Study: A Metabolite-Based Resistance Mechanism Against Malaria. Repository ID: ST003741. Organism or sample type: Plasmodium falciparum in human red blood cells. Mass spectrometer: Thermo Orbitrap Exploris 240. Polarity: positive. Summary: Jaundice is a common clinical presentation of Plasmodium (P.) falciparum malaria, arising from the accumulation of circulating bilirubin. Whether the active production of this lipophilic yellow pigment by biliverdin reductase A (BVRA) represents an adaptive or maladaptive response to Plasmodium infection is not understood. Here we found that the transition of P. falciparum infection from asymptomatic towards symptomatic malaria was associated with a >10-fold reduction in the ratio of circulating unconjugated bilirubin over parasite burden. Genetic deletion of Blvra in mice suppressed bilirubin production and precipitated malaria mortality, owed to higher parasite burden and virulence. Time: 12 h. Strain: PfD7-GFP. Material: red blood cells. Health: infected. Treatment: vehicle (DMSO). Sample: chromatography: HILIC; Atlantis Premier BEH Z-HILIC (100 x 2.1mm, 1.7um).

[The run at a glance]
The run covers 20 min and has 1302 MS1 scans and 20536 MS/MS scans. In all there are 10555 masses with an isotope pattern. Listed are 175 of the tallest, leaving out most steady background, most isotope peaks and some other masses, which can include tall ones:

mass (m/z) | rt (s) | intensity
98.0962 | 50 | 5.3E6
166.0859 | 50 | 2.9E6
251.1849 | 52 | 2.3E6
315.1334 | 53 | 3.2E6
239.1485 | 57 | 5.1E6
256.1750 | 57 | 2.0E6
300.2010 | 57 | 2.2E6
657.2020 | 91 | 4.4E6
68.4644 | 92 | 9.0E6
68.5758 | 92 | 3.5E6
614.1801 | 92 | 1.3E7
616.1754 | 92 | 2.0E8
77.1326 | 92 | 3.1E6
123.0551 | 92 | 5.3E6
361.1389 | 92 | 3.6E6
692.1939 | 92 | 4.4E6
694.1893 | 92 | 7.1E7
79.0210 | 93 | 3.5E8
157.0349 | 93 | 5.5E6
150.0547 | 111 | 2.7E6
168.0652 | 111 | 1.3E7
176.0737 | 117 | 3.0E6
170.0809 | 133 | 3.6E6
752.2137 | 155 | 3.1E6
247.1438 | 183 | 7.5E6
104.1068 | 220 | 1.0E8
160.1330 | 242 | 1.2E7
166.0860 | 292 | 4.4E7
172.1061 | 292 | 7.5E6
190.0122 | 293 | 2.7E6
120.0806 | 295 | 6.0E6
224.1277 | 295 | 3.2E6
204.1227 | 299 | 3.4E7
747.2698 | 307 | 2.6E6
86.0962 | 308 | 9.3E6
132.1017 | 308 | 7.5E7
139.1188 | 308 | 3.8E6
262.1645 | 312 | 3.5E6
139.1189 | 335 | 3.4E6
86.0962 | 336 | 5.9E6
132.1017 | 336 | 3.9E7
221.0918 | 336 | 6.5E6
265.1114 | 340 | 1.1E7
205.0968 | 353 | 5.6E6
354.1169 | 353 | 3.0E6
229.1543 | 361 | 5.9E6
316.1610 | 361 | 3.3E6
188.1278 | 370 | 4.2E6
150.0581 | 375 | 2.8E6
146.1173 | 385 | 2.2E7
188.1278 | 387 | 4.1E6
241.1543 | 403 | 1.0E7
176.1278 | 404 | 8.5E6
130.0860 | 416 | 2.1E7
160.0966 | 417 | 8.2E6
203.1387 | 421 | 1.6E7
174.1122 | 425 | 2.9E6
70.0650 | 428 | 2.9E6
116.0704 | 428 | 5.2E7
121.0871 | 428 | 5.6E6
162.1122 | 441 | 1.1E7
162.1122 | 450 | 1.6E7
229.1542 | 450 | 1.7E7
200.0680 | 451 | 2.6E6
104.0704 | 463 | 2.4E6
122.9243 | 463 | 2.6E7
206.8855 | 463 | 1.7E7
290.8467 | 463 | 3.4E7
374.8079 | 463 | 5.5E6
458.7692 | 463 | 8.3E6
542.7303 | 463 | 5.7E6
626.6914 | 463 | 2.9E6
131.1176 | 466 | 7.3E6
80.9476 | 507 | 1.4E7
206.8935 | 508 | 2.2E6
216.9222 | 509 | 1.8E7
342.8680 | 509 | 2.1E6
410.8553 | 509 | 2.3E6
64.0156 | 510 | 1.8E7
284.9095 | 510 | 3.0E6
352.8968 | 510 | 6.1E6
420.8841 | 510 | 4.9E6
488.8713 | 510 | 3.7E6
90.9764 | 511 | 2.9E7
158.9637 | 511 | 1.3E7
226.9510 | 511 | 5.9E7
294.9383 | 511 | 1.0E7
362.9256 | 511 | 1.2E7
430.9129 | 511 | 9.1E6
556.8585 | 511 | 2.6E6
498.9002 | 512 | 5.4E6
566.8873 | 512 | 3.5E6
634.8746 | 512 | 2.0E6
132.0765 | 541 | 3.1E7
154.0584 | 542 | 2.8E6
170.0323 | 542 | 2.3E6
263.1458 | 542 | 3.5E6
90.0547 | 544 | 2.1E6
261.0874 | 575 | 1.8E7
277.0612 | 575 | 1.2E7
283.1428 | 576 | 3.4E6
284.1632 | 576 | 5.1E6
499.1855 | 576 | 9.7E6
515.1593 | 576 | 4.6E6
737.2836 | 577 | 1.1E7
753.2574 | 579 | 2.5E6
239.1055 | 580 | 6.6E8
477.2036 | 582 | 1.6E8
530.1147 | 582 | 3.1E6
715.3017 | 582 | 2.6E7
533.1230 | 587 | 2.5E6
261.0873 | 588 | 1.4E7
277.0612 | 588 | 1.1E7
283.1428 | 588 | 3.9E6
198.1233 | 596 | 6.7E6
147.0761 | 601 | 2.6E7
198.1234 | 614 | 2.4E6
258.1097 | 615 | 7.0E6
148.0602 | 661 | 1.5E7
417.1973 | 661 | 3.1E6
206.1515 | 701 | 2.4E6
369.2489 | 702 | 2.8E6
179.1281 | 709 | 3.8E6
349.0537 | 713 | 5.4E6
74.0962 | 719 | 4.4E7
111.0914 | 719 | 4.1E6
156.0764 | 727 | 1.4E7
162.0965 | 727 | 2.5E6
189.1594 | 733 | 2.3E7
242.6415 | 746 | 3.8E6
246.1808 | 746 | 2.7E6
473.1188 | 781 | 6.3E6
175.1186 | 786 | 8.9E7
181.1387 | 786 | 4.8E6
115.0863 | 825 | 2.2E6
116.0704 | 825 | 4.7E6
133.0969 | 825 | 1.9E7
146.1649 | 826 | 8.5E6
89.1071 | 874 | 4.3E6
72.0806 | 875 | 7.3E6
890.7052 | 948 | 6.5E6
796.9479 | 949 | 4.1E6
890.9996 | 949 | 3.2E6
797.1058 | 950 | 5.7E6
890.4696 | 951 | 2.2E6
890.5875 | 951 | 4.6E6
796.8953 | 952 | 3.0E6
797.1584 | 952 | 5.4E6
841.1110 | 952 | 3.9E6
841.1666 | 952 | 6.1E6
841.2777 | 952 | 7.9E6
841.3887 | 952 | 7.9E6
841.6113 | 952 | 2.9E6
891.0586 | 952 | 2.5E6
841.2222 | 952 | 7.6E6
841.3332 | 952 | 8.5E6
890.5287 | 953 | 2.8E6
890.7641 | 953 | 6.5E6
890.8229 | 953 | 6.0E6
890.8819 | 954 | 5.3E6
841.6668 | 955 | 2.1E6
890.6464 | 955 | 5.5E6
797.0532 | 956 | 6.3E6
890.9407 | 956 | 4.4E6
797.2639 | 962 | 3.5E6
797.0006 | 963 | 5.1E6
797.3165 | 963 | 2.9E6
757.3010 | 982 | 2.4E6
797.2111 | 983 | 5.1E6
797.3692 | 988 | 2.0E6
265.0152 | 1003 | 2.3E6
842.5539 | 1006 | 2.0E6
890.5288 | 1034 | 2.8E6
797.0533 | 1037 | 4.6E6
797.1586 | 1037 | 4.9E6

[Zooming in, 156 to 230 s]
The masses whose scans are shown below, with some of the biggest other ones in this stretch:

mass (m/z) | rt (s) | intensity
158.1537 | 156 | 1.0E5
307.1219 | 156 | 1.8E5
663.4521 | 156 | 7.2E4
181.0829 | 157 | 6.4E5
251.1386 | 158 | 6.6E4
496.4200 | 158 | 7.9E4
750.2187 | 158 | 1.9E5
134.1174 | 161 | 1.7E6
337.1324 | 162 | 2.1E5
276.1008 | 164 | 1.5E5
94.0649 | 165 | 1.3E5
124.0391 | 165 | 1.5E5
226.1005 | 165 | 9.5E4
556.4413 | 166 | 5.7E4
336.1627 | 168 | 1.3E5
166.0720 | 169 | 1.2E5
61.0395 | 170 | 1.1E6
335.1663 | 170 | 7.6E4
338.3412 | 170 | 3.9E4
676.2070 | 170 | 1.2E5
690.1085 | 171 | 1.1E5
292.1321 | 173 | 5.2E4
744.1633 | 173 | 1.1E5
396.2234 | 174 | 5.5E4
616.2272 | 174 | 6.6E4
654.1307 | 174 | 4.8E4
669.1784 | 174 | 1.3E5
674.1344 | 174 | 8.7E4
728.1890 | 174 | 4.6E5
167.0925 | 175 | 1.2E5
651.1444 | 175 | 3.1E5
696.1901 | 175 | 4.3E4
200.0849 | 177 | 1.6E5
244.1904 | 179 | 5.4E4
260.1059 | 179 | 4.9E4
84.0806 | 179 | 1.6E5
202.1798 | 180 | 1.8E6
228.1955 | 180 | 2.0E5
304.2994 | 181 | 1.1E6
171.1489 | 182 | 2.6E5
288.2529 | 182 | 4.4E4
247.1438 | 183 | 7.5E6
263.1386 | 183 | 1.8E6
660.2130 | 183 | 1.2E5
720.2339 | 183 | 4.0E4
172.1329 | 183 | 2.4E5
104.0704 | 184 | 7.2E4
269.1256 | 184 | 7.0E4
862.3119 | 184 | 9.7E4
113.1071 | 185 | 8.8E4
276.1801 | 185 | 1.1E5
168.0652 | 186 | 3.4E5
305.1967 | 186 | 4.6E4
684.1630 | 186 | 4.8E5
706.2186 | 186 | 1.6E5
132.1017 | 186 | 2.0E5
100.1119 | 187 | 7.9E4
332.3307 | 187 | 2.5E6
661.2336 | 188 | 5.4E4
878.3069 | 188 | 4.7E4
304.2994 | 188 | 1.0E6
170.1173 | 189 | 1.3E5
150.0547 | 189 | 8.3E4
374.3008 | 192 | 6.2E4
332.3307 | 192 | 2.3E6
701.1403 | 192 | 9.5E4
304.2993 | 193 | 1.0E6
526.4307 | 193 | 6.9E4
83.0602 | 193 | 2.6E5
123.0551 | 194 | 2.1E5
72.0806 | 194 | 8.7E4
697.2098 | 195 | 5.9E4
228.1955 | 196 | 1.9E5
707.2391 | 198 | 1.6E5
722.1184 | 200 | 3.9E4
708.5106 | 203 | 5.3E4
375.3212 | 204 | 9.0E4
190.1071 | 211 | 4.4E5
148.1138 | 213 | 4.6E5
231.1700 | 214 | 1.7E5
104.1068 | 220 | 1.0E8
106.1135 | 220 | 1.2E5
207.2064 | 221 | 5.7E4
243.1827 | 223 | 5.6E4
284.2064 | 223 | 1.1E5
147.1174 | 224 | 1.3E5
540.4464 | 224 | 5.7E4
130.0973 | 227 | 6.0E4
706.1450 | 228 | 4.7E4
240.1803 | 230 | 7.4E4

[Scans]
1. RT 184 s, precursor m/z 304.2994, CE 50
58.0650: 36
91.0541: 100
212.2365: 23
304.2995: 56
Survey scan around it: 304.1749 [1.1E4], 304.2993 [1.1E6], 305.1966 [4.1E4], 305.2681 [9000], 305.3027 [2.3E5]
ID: [M]+ of C21H38N: Benzododecinium, CCCCCCCCCCCC[N+](C)(C)Cc1ccccc1, or an isomer much like it. (p = 0.97).
Assigned peaks:
- m/z 304.2995 C21H38N+ (precursor)
- m/z 212.2365 C14H30N+
- m/z 91.0541 C7H7+
- m/z 58.0650 C3H8N+

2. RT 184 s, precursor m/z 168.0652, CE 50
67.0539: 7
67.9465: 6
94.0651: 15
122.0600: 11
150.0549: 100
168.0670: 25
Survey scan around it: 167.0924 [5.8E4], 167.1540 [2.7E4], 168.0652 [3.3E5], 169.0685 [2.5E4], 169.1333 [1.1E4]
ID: Ion C8H10NO3+, likely [M+H]+ of C8H9NO3; structure open. (p = 1.00). Class: Pyridines and derivatives.
Ranked candidates for C8H9NO3 [M+H]+:
- 15% Pyridoxal, Cc1ncc(CO)c(C=O)c1O
- 85% other
Assigned peaks:
- m/z 168.0670 C8H10NO3+ (precursor)
- m/z 150.0549 C8H8NO2+
- m/z 122.0600 C7H8NO+
- m/z 94.0651 C6H8N+
- m/z 67.0539 C5H7+

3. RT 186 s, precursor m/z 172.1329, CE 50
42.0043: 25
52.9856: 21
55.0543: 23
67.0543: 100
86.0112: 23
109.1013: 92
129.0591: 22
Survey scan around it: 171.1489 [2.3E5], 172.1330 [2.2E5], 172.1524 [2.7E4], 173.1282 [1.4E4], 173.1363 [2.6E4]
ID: Ion formula C9H18NO2+; adduct and structure open. (p = 1.00).
Assigned peaks:
- m/z 109.1013 C8H13+
- m/z 67.0543 C5H7+
- m/z 55.0543 C4H7+

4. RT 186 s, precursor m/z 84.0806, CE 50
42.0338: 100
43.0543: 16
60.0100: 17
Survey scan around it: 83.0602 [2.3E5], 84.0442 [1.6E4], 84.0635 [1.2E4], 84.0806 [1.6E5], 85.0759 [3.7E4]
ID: Ion formula C5H10N+; adduct and structure open. May be an in-source fragment. (p = 1.00).
Assigned peaks:
- m/z 43.0543 C3H7+
- m/z 42.0338 C2H4N+

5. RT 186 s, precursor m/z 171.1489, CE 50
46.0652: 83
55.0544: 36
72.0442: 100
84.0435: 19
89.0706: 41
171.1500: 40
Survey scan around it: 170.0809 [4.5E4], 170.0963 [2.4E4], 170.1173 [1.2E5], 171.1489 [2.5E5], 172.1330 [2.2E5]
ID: Ion C9H19N2O+, likely [M+H]+ of C9H18N2O; structure open. (p = 0.99). Class: Organic carbonic acids and derivatives.
Ranked candidates for C9H18N2O [M+H]+:
- 19% 3-Cyclohexyl-1,1-dimethylurea, CN(C)C(=O)NC1CCCCC1
- 81% other
Assigned peaks:
- m/z 171.1500 C9H19N2O+ (precursor)
- m/z 89.0706 C3H9N2O+
- m/z 84.0435 C4H6NO+
- m/z 72.0442 C3H6NO+
- m/z 55.0544 C4H7+
- m/z 46.0652 C2H8N+

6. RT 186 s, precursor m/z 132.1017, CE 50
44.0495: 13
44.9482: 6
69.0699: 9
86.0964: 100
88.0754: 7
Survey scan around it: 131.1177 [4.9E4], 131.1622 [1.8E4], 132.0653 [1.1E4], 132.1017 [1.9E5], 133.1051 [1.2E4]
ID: Ion C6H14NO2+, likely [M+H]+ of C6H13NO2; structure open. (p = 0.83). Class: Carboxylic acids and derivatives.
Ranked candidates for C6H13NO2 [M+H]+:
- 34% Leucine, CC(C)CC(N)C(=O)O
- 66% other
Assigned peaks:
- m/z 88.0754 C4H10NO+
- m/z 86.0964 C5H12N+
- m/z 69.0699 C5H9+
- m/z 44.0495 C2H6N+

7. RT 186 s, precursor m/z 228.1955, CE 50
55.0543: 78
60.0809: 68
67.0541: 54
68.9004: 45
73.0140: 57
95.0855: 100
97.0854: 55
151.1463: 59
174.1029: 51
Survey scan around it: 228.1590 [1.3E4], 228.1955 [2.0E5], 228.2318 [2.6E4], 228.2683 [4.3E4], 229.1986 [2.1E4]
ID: Ion formula C13H26NO2+; adduct and structure open. (p = 0.91).
Assigned peaks:
- m/z 95.0855 C7H11+
- m/z 67.0541 C5H7+
- m/z 60.0809 C3H10N+
- m/z 55.0543 C4H7+

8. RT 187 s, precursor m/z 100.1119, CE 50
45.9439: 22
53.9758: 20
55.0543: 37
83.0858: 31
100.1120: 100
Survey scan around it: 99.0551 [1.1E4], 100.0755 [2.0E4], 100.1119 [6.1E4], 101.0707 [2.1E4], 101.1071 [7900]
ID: Ion formula C6H14N+; adduct and structure open. (p = 1.00). Class: Organonitrogen compounds.
Assigned peaks:
- m/z 100.1120 C6H14N+ (precursor)
- m/z 83.0858 C6H11+
- m/z 55.0543 C4H7+

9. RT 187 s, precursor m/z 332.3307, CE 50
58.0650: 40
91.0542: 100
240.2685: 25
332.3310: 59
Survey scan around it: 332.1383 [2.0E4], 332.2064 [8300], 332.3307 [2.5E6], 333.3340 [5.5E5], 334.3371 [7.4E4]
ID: [M]+ of C23H42N: Benzyl-dimethyl-tetradecylammonium, CCCCCCCCCCCCCC[N+](C)(C)Cc1ccccc1, or an isomer much like it. (p = 0.97). Class: Benzene and substituted derivatives.
Assigned peaks:
- m/z 332.3310 C23H42N+ (precursor)
- m/z 240.2685 C16H34N+
- m/z 91.0542 C7H7+
- m/z 58.0650 C3H8N+

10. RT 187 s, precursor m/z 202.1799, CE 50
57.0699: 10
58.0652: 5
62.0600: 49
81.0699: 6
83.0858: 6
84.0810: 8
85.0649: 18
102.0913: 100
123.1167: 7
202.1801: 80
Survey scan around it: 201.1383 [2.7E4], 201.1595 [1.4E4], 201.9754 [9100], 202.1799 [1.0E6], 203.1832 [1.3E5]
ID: [M+H]+, C11H23NO2, CC1(C)CC(O)CC(C)(C)N1CCO, 4-Hydroxy-1-(2-hydroxyethyl)-2,2,6,6-tetramethylpiperidine [level 2].
Assigned peaks:
- m/z 202.1801 C11H24NO2+ (precursor)
- m/z 123.1167 C9H15+
- m/z 102.0913 C5H12NO+
- m/z 85.0649 C5H9O+
- m/z 84.0810 C5H10N+ tetrahydropyridinium (piperidine type)
- m/z 83.0858 C6H11+
- m/z 81.0699 C6H9+
- m/z 62.0600 C2H8NO+
- m/z 58.0652 C3H8N+
- m/z 57.0699 C4H9+

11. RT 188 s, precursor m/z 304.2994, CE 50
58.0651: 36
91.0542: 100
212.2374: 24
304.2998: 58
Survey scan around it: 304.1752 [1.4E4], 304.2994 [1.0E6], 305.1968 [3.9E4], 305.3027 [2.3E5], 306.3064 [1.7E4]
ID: Ion formula C21H38N+; adduct and structure open. (p = 1.00). Class: Benzene and substituted derivatives.
Assigned peaks:
- m/z 304.2998 C21H38N+ (precursor)
- m/z 212.2374 C14H30N+
- m/z 91.0542 C7H7+
- m/z 58.0651 C3H8N+

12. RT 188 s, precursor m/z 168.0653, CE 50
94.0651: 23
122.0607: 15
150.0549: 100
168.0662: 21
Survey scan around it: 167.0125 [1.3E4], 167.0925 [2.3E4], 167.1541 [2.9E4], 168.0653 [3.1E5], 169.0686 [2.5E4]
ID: Ion C8H10NO3+, likely [M+H]+ of C8H9NO3; structure open. (p = 1.00). Class: Pyridines and derivatives.
Ranked candidates for C8H9NO3 [M+H]+:
- 15% Pyridoxal, Cc1ncc(CO)c(C=O)c1O
- 85% other
Assigned peaks:
- m/z 168.0662 C8H10NO3+ (precursor)
- m/z 150.0549 C8H8NO2+
- m/z 122.0607 C7H8NO+
- m/z 94.0651 C6H8N+

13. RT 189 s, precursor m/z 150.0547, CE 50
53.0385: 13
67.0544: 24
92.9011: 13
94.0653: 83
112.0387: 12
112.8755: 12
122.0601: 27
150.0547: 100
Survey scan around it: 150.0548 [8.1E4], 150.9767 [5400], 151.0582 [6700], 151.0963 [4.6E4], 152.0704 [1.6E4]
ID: Ion formula C8H8NO2+; adduct and structure open. (p = 1.00).
Assigned peaks:
- m/z 150.0547 C8H8NO2+ (precursor)
- m/z 122.0601 C7H8NO+
- m/z 112.0387 C5H6NO2+
- m/z 94.0653 C6H8N+
- m/z 67.0544 C5H7+
- m/z 53.0385 C4H5+

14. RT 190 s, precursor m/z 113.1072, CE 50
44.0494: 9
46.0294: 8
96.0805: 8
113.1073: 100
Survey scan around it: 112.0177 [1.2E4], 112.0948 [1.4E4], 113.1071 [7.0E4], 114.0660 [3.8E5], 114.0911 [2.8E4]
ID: Ion formula C6H13N2+; adduct and structure open. (p = 0.99).
Assigned peaks:
- m/z 113.1073 C6H13N2+ (precursor)
- m/z 96.0805 C6H10N+
- m/z 44.0494 C2H6N+

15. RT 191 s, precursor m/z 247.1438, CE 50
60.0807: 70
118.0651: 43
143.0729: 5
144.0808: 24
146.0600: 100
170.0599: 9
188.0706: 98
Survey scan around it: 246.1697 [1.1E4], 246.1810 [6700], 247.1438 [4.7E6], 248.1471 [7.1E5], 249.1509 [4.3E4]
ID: C14H18N2O2, seen as [M+H]+. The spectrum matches Hypaphorine, C[N+](C)(C)C(Cc1c[nH]c2ccccc12)C(=O)[O-] (MSI level 2). Compound class: Organic acids and derivatives > Carboxylic acids and derivatives.
Assigned peaks:
- m/z 188.0706 C11H10NO2+
- m/z 170.0599 C11H8NO+
- m/z 146.0600 C9H8NO+
- m/z 144.0808 C10H10N+
- m/z 118.0651 C8H8N+
- m/z 60.0807 C3H10N+ protonated trimethylamine

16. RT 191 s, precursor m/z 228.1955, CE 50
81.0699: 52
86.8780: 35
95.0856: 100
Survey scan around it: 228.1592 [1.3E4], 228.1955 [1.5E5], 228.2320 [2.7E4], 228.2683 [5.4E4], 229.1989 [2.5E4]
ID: Ion formula C13H26NO2+; adduct and structure open. (p = 1.00).
Assigned peaks:
- m/z 95.0856 C7H11+
- m/z 81.0699 C6H9+

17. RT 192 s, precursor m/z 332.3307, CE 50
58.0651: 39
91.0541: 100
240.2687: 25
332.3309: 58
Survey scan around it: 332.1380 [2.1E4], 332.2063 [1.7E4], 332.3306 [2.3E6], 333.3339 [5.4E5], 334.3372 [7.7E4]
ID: [M]+ of C23H42N: Benzyl-dimethyl-tetradecylammonium, CCCCCCCCCCCCCC[N+](C)(C)Cc1ccccc1, or an isomer much like it. (p = 0.97). Class: Benzene and substituted derivatives.
Assigned peaks:
- m/z 332.3309 C23H42N+ (precursor)
- m/z 240.2687 C16H34N+
- m/z 91.0541 C7H7+
- m/z 58.0651 C3H8N+

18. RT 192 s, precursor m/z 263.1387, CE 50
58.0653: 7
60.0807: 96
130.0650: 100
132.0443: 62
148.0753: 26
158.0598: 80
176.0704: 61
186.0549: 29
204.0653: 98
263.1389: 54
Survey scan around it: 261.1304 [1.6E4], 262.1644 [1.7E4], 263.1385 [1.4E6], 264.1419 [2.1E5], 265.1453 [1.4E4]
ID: Ion formula C14H19N2O3+; adduct and structure open. (p = 1.00).
Assigned peaks:
- m/z 263.1389 C14H19N2O3+ (precursor)
- m/z 204.0653 C11H10NO3+
- m/z 186.0549 C11H8NO2+
- m/z 176.0704 C10H10NO2+
- m/z 158.0598 C10H8NO+
- m/z 148.0753 C9H10NO+
- m/z 132.0443 C8H6NO+
- m/z 130.0650 C9H8N+
- m/z 60.0807 C3H10N+
- m/z 58.0653 C3H8N+

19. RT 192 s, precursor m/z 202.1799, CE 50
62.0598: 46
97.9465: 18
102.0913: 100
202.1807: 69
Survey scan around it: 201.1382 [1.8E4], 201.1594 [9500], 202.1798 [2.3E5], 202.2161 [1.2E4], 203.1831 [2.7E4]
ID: Ion formula C11H24NO2+; adduct and structure open. (p = 0.99).
Ranked candidates for C11H23NO2 [M+H]+:
- 46% 4-Hydroxy-1-(2-hydroxyethyl)-2,2,6,6-tetramethylpiperidine, CC1(C)CC(O)CC(C)(C)N1CCO
- 54% other
Assigned peaks:
- m/z 202.1807 C11H24NO2+ (precursor)
- m/z 102.0913 C5H12NO+
- m/z 62.0598 C2H8NO+

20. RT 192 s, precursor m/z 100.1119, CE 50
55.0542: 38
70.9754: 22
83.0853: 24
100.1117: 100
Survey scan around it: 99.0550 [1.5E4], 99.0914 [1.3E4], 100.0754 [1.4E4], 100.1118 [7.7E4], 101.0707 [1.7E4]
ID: Ion formula C6H14N+; adduct and structure open. (p = 1.00).
Assigned peaks:
- m/z 100.1117 C6H14N+ (precursor)
- m/z 83.0853 C6H11+
- m/z 55.0542 C4H7+

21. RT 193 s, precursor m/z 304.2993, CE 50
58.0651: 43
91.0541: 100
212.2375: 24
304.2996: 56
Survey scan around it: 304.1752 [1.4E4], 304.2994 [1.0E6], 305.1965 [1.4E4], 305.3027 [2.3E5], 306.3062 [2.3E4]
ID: [M]+ of C21H38N: Benzododecinium, CCCCCCCCCCCC[N+](C)(C)Cc1ccccc1, or an isomer much like it. (p = 0.97). Class: Benzene and substituted derivatives.
Assigned peaks:
- m/z 304.2996 C21H38N+ (precursor)
- m/z 212.2375 C14H30N+
- m/z 91.0541 C7H7+
- m/z 58.0651 C3H8N+

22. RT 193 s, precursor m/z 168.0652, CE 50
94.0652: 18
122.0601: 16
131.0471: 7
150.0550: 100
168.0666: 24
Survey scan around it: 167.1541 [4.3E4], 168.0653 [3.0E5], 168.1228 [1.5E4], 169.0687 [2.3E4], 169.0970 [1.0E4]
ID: Ion C8H10NO3+, likely [M+H]+ of C8H9NO3; structure open. (p = 1.00). Class: Pyridines and derivatives.
Ranked candidates for C8H9NO3 [M+H]+:
- 15% Pyridoxal, Cc1ncc(CO)c(C=O)c1O
- 85% other
Assigned peaks:
- m/z 168.0666 C8H10NO3+ (precursor)
- m/z 150.0550 C8H8NO2+
- m/z 122.0601 C7H8NO+
- m/z 94.0652 C6H8N+

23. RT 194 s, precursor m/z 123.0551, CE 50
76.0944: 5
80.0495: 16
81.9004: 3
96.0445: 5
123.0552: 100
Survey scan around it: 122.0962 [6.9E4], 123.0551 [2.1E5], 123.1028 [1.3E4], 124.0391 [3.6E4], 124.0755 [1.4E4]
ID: Ion C6H7N2O+, likely [M+H]+ of C6H6N2O; structure open. (p = 0.95).
Assigned peaks:
- m/z 123.0552 C6H7N2O+ (precursor)
- m/z 96.0445 C5H6NO+
- m/z 80.0495 C5H6N+

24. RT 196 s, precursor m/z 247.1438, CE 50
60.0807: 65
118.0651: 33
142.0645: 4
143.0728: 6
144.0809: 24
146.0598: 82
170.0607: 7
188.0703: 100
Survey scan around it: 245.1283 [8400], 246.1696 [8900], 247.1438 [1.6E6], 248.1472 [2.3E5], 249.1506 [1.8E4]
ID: Neutral formula C14H18N2O2 ([M+H]+); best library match Hypaphorine, SMILES C[N+](C)(C)C(Cc1c[nH]c2ccccc12)C(=O)[O-].
Assigned peaks:
- m/z 188.0703 C11H10NO2+
- m/z 170.0607 C11H8NO+
- m/z 146.0598 C9H8NO+
- m/z 144.0809 C10H10N+
- m/z 142.0645 C10H8N+
- m/z 118.0651 C8H8N+
- m/z 60.0807 C3H10N+ protonated trimethylamine

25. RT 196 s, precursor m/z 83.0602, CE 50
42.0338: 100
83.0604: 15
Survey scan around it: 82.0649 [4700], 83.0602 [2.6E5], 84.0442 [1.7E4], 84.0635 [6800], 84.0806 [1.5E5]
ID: Ion formula C4H7N2+; adduct and structure open. (p = 1.00).
Assigned peaks:
- m/z 83.0604 C4H7N2+ (precursor)
- m/z 42.0338 C2H4N+

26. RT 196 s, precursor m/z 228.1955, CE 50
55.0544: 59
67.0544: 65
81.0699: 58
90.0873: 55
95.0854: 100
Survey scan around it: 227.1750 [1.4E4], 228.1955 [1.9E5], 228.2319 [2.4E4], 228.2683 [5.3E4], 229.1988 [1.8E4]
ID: Ion formula C13H26NO2+; adduct and structure open. (p = 1.00).
Assigned peaks:
- m/z 95.0854 C7H11+
- m/z 81.0699 C6H9+
- m/z 67.0544 C5H7+
- m/z 55.0544 C4H7+

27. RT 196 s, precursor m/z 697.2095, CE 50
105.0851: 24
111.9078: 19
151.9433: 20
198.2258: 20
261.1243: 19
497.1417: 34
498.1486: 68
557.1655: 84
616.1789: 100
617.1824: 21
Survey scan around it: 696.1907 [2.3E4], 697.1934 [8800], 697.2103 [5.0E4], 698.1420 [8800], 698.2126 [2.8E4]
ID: Ranked ion formulas (unconfirmed): C33H38NaO15+ 0.21.

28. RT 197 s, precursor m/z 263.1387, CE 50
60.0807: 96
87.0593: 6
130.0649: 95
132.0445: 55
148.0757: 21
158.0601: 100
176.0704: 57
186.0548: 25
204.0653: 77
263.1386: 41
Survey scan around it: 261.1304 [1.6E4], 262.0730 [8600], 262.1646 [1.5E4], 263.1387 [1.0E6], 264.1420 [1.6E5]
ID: Ion formula C14H19N2O3+; adduct and structure open. (p = 1.00).
Assigned peaks:
- m/z 263.1386 C14H19N2O3+ (precursor)
- m/z 204.0653 C11H10NO3+
- m/z 186.0548 C11H8NO2+
- m/z 176.0704 C10H10NO2+
- m/z 158.0601 C10H8NO+
- m/z 148.0757 C9H10NO+
- m/z 132.0445 C8H6NO+
- m/z 130.0649 C9H8N+
- m/z 60.0807 C3H10N+

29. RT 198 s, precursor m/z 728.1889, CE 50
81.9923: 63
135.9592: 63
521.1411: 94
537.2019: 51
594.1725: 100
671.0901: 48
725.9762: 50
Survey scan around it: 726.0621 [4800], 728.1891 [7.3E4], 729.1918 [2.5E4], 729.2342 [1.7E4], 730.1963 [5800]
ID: The ion is best explained as C33H37ClF2NO13+.
Assigned peaks:
- m/z 537.2019 C31H34ClO6+
- m/z 521.1411 C22H30ClO12+
- m/z 135.9592 C3ClFNO2+
- m/z 81.9923 C3NO2+

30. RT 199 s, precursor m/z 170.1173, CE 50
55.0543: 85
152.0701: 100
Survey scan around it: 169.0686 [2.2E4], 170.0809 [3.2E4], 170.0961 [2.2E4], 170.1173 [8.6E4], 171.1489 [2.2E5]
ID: Tentative composition C9H16NO2+. Much of the strong signal is not assigned to this ion.

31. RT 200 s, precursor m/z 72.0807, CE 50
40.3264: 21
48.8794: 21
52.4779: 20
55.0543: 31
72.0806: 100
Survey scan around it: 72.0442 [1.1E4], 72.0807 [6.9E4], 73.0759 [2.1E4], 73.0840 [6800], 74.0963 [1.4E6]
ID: Ion formula C4H10N+; adduct and structure open. This scan alone may not settle the call.

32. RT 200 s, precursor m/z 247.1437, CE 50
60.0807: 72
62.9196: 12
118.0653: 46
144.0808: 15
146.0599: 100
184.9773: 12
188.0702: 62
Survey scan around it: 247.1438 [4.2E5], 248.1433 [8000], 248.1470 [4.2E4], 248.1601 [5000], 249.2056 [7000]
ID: Putatively Hypaphorine (C14H18N2O2, [M+H]+): C[N+](C)(C)C(Cc1c[nH]c2ccccc12)C(=O)[O-].
Assigned peaks:
- m/z 188.0702 C11H10NO2+
- m/z 146.0599 C9H8NO+
- m/z 144.0808 C10H10N+
- m/z 118.0653 C8H8N+
- m/z 60.0807 C3H10N+ protonated trimethylamine

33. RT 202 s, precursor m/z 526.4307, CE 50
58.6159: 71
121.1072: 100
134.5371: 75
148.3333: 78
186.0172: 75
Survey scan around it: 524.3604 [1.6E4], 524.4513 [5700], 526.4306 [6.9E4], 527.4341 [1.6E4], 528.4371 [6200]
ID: Tentative composition C27H60NO8+. This scan alone may not settle the call. Much of the strong signal is not assigned to this ion.

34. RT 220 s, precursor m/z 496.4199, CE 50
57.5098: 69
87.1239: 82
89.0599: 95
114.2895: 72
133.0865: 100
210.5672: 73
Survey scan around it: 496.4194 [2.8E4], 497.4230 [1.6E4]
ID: Tentative composition C26H58NO7+. Much of the strong signal is not assigned to this ion.

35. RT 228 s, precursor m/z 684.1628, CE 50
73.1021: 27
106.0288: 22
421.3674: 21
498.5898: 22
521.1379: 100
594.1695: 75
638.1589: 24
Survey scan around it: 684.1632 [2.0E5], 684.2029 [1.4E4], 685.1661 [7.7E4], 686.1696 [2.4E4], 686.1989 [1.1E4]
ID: Likely siloxane background ion. This scan alone may not settle the call. (p = 0.93)

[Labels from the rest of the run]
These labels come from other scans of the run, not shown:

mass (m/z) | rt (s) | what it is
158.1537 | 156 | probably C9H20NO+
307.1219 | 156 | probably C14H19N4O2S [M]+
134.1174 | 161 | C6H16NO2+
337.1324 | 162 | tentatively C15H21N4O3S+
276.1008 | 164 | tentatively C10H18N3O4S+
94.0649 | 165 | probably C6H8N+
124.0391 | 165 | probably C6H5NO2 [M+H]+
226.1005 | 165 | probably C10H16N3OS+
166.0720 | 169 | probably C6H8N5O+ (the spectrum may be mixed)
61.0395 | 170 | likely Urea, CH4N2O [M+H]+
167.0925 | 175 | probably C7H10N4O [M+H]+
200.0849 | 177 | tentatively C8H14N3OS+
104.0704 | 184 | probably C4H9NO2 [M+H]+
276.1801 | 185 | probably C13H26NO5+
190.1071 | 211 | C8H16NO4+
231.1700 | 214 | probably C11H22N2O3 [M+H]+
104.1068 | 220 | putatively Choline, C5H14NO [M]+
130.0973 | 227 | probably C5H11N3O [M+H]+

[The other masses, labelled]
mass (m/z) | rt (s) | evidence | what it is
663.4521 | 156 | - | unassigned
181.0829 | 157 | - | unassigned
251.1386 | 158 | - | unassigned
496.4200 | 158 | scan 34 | tentatively C26H58NO7+ (the spectrum may be mixed)
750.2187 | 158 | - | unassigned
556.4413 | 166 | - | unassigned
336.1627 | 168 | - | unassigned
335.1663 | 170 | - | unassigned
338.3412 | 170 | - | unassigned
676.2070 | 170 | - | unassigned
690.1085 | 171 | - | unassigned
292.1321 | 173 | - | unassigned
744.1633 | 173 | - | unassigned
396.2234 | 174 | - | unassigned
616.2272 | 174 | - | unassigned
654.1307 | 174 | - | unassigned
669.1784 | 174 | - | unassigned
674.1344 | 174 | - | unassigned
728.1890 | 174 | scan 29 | C33H37ClF2NO13+
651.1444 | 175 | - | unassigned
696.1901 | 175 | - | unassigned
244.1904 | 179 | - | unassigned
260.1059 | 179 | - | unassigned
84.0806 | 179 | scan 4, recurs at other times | C5H10N+ (perhaps background, or a peak's tail)
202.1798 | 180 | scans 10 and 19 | putatively 4-Hydroxy-1-(2-hydroxyethyl)-2,2,6,6-tetramethylpiperidine, C11H23NO2 [M+H]+, usually a lab contaminant
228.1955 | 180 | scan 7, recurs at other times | C13H26NO2+ (perhaps background, or a peak's tail)
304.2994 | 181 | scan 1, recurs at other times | Benzododecinium or an isomer, C21H38N [M]+, usually a lab contaminant (perhaps background, or a peak's tail)
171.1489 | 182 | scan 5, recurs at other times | probably C9H18N2O [M+H]+ (perhaps background, or a peak's tail)
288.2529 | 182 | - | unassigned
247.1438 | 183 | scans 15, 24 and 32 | putatively Hypaphorine, C14H18N2O2 [M+H]+
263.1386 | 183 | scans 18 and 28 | C14H19N2O3+
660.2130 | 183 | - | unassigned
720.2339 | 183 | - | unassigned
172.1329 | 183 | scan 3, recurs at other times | C9H18NO2+ (perhaps background, or a peak's tail)
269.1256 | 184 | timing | probably [M+Na]+ of the molecule that gives 247.1438 (putatively Hypaphorine)
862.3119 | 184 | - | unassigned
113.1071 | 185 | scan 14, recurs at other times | C6H13N2+ (perhaps background, or a peak's tail)
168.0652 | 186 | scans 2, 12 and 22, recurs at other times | probably C8H9NO3 [M+H]+ (perhaps background, or a peak's tail)
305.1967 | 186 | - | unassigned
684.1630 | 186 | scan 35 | probably a siloxane background ion
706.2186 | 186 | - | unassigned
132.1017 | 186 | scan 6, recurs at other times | probably C6H13NO2 [M+H]+ (perhaps background, or a peak's tail)
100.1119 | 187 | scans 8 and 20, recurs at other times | C6H14N+ (perhaps background, or a peak's tail)
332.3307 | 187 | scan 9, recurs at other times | Benzyl-dimethyl-tetradecylammonium or an isomer, C23H42N [M]+, usually a lab contaminant (perhaps background, or a peak's tail)
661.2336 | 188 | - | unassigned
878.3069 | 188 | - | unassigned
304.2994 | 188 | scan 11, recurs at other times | C21H38N+ (perhaps background, or a peak's tail)
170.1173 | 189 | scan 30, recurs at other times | tentatively C9H16NO2+ (the spectrum may be mixed) (perhaps background, or a peak's tail)
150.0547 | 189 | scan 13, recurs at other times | C8H8NO2+ (perhaps background, or a peak's tail)
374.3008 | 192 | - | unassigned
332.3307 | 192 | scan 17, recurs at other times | Benzyl-dimethyl-tetradecylammonium or an isomer, C23H42N [M]+, usually a lab contaminant (perhaps background, or a peak's tail)
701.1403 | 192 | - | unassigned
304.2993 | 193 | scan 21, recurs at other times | Benzododecinium or an isomer, C21H38N [M]+, usually a lab contaminant (perhaps background, or a peak's tail)
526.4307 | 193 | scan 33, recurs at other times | tentatively C27H60NO8+ (the spectrum may be mixed) (perhaps background, or a peak's tail)
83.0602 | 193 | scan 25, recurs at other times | C4H7N2+ (perhaps background, or a peak's tail)
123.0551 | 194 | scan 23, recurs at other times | probably C6H6N2O [M+H]+ (perhaps background, or a peak's tail)
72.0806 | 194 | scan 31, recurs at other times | probably C4H10N+ (perhaps background, or a peak's tail)
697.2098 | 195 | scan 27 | unassigned
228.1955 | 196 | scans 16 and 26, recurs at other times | C13H26NO2+ (perhaps background, or a peak's tail)
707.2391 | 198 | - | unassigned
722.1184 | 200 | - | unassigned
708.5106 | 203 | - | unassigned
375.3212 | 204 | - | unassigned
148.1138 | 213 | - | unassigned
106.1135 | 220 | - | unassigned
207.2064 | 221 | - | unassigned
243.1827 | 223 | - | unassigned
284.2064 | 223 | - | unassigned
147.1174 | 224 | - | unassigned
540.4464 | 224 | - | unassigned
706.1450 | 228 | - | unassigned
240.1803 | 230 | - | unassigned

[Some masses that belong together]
- At 183 s, 2 masses probably come from one molecule, putatively Hypaphorine (C14H18N2O2): 247.1438 [M+H]+ and 269.1256 [M+Na]+.